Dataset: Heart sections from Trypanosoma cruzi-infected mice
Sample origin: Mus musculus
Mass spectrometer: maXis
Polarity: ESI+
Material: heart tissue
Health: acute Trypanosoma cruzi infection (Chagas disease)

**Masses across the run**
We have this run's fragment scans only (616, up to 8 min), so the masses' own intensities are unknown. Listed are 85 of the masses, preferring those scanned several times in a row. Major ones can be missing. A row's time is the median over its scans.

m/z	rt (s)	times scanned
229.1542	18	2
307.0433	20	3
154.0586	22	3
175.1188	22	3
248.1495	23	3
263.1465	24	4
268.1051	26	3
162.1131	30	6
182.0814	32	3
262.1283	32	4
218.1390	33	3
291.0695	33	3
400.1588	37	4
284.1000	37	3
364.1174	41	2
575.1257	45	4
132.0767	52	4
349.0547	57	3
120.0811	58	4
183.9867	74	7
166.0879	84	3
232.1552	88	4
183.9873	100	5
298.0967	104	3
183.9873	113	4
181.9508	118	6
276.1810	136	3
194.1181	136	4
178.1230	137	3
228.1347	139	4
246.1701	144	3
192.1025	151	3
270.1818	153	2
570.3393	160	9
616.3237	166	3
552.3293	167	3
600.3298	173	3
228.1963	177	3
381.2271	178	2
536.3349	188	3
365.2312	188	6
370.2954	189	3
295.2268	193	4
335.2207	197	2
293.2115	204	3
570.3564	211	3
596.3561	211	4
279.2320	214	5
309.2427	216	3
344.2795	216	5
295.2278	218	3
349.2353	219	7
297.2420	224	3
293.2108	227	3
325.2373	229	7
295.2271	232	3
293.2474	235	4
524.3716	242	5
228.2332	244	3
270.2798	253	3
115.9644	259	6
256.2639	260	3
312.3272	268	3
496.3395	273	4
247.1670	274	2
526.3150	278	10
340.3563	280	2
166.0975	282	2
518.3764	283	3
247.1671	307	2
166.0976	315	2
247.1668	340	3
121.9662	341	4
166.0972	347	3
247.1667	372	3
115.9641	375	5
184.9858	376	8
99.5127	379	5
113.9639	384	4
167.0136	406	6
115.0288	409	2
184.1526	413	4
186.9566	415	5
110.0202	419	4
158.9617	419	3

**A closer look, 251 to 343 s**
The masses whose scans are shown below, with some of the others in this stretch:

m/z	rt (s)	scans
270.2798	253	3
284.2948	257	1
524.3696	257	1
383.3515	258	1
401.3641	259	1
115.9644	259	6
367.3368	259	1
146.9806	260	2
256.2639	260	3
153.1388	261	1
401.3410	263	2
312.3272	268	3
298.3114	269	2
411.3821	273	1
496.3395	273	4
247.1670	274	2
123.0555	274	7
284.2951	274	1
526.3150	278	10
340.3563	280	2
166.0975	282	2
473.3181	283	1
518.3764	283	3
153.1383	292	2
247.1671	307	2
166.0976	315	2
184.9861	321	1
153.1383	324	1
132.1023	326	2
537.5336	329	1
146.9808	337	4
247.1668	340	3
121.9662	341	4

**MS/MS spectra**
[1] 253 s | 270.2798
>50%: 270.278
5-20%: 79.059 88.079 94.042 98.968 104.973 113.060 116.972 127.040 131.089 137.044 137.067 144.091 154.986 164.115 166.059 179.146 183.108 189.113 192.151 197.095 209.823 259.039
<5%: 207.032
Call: Best ion formula, uncertain: C17H36NO+. This scan alone may not settle the call. Some main peaks are unassigned, so the spectrum may be mixed.

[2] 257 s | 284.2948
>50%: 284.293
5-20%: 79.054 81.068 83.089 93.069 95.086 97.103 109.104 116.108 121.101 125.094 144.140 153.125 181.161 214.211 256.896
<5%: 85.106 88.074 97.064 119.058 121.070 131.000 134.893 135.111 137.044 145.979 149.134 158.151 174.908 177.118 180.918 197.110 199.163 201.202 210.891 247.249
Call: Best ion formula, uncertain: C18H38NO+.

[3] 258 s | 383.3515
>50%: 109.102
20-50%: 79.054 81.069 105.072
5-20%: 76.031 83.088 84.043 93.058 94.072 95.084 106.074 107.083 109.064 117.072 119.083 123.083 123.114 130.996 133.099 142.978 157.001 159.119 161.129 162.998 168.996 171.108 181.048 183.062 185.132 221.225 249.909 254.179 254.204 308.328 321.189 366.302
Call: Best ion formula, uncertain: C24H47O3+. Some main peaks are unassigned, so the spectrum may be mixed.

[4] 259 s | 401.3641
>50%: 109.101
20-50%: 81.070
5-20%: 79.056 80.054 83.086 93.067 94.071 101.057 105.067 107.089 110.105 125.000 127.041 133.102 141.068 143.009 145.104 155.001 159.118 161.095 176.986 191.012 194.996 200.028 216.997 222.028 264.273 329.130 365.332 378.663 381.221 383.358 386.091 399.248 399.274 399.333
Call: Best ion formula, uncertain: C24H49O4+. Estimated probability 0.51.
Candidates for C24H48O4 [M+H]+, with the chance of each: 0.04 tetracos-5-ene-1,2,3,4-tetrol, CCCCCCCCCCCCCCCCCCC=CC(O)C(O)C(O)CO | 0.04 6-hydroxyhexyl 12-hydroxyoctadecanoate, CCCCCCC(O)CCCCCCCCCCC(=O)OCCCCCCO | 0.04 1-O-(2R-hydroxy-4Z-heicosenyl)-glycerol, CCCCCCCCCCCCCCCCC=CCC(O)COCC(O)CO | 0.03 1-O-(2R-methoxy-4Z-eicosenyl)-glycerol, CCCCCCCCCCCCCCCC=CCC(COCC(O)CO)OC | 0.85 other
Fragment ions: m/z 81.070 C6H9+ | m/z 83.086 C6H11+ | m/z 109.101 C8H13+ | m/z 133.102 C10H13+ | m/z 159.118 C12H15+

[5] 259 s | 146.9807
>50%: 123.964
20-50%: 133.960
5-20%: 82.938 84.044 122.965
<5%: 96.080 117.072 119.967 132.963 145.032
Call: Reads as inorganic or metal-containing ion. Estimated probability 0.80.

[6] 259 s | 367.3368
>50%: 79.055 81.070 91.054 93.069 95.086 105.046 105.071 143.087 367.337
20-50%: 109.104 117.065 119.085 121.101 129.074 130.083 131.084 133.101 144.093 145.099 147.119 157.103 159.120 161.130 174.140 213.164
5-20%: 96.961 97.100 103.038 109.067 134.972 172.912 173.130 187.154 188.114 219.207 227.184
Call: Best ion formula, uncertain: C27H43+. Estimated probability 0.64.
Fragment ions: m/z 79.055 C6H7+ | m/z 81.070 C6H9+ | m/z 91.054 C7H7+ | m/z 93.069 C7H9+ | m/z 95.086 C7H11+ | m/z 97.100 C7H13+ | m/z 105.071 C8H9+ | m/z 119.085 C9H11+ | m/z 121.101 C9H13+ | m/z 131.084 C10H11+ | m/z 133.101 C10H13+ | m/z 143.087 C11H11+ | m/z 157.103 C12H13+ | m/z 213.164 C16H21+ (C11H22 lost) | m/z 367.337 precursor

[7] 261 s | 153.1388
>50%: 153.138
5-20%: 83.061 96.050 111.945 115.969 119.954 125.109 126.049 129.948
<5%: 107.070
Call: Best ion formula, uncertain: C9H17N2+.

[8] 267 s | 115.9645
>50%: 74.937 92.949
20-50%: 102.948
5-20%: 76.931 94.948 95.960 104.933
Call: Reads as inorganic or metal-containing ion. Estimated probability 0.80.

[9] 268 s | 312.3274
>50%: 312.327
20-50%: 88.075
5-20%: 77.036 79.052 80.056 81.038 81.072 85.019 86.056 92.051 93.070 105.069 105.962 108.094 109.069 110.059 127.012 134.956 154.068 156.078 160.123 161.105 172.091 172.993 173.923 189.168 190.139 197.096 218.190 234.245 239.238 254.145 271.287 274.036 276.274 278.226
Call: Best ion formula, uncertain: C20H42NO+. This scan alone may not settle the call.

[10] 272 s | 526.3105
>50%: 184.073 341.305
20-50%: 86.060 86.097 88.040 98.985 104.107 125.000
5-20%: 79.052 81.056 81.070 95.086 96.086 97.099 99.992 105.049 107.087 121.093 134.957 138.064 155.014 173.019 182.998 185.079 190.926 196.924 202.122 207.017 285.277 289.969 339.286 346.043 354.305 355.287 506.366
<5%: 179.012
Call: Likely the lipid LPS 18:0 (C24H48NO9P, [M+H]+). Estimated probability 0.80.
Fragment ions: m/z 81.070 C6H9+ | m/z 86.060 C4H8NO+ | m/z 86.097 C5H12N+ | m/z 88.040 C3H6NO2+ | m/z 95.086 C7H11+ | m/z 98.985 H4O4P+ | m/z 104.107 C5H14NO+ | m/z 107.087 C8H11+ | m/z 125.000 C2H6O4P+ | m/z 173.019 C3H10O6P+ | m/z 184.073 C5H15NO4P+ | m/z 202.122 C13H16NO+ | m/z 285.277 C18H37O2+ | m/z 339.286 C21H39O3+ (C3H10NO6P lost) | m/z 341.305 C21H41O3+ (C3H8NO6P lost) | m/z 355.287 C21H39O4+ (C3H10NO5P lost)

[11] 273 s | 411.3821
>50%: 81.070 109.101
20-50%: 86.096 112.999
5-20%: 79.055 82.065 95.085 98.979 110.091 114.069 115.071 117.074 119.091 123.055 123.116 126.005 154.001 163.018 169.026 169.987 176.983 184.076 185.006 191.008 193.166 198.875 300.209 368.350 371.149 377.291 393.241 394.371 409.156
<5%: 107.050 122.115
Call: Low-mass fragments fit 86.096 C5H12N+, 79.055 C6H7+. No confident formula. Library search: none.

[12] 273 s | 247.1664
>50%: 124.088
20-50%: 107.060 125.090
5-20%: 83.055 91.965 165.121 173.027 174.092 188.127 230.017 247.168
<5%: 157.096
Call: Ion formula C12H19N6+; adduct and structure open. This scan alone may not settle the call. Estimated probability 0.91.
Fragment ions: m/z 107.060 C6H7N2+ (C6H12N4 lost) | m/z 124.088 C6H10N3+ (C6H9N3 lost) | m/z 247.168 precursor

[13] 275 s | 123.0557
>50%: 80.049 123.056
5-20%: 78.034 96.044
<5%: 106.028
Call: [M+H]+ of C6H6N2O, probably Nicotinamide, NC(=O)c1cccnc1. Estimated probability 0.89.
Candidates for C6H6N2O [M+H]+, with the chance of each: 0.89 Nicotinamide, NC(=O)c1cccnc1 | 0.11 other
Fragment ions: m/z 78.034 C5H4N+ (CH3NO lost) | m/z 80.049 C5H6N+ (HNCO lost) | m/z 96.044 C5H6NO+ (HCN lost) | m/z 106.028 C6H4NO+ (NH3 lost) | m/z 123.056 precursor

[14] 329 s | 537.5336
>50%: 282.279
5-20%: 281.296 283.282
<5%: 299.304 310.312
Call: [M+H]+ of C34H68N2O2; a weak lead is N-[2-(hexadecanoylamino)ethyl]hexadecanamide, CCCCCCCCCCCCCCCC(=O)NCCNC(=O)CCCCCCCCCCCCCCC or something close to it. Estimated probability 0.67.
Fragment ions: m/z 281.296 C18H37N2+ | m/z 282.279 C18H36NO+

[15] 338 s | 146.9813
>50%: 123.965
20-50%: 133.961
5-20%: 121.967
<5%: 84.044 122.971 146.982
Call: Reads as inorganic or metal-containing ion. Estimated probability 0.80.

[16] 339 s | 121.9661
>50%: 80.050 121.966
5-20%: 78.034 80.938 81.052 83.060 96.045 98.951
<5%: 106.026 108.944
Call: Reads as inorganic or metal-containing ion. This scan alone may not settle the call. Estimated probability 0.78.

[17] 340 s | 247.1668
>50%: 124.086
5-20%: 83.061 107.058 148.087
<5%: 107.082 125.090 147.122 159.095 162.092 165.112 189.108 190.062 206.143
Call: Ion formula C12H19N6+; adduct and structure open. This scan alone may not settle the call. Estimated probability 0.94.
Fragment ions: m/z 83.061 C4H7N2+ (C8H12N4 lost) | m/z 124.086 C6H10N3+ (C6H9N3 lost) | m/z 148.087 C8H10N3+ (C4H9N3 lost)

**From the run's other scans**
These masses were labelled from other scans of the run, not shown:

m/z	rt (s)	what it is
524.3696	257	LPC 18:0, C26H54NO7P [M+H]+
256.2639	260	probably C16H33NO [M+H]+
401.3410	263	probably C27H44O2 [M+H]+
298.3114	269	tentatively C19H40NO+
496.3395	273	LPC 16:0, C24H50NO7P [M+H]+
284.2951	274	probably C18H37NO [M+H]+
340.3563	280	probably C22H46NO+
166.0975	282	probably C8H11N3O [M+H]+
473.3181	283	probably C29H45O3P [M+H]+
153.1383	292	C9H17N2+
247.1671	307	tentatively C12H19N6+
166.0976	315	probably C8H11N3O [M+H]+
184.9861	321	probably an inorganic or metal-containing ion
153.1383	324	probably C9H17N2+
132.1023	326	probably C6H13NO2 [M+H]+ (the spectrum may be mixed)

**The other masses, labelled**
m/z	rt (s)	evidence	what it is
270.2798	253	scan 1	tentatively C17H36NO+ (the spectrum may be mixed)
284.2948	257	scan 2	tentatively C18H38NO+
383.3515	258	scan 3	tentatively C24H47O3+ (the spectrum may be mixed)
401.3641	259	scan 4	tentatively C24H49O4+
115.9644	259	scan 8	probably an inorganic or metal-containing ion
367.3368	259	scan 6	tentatively C27H43+
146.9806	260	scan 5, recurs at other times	probably an inorganic or metal-containing ion (perhaps background, or a peak's tail)
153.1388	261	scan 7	tentatively C9H17N2+
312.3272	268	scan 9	tentatively C20H42NO+
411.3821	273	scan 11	unknown
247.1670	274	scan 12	probably C12H19N6+
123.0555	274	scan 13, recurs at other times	likely Nicotinamide, C6H6N2O [M+H]+ (perhaps background, or a peak's tail)
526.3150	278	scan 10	likely LPS 18:0, C24H48NO9P [M+H]+
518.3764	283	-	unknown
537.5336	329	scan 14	tentatively N-[2-(hexadecanoylamino)ethyl]hexadecanamide or an isomer, C34H68N2O2 [M+H]+, usually a lab contaminant
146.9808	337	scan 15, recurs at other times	probably an inorganic or metal-containing ion (perhaps background, or a peak's tail)
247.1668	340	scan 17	probably C12H19N6+
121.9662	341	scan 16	probably an inorganic or metal-containing ion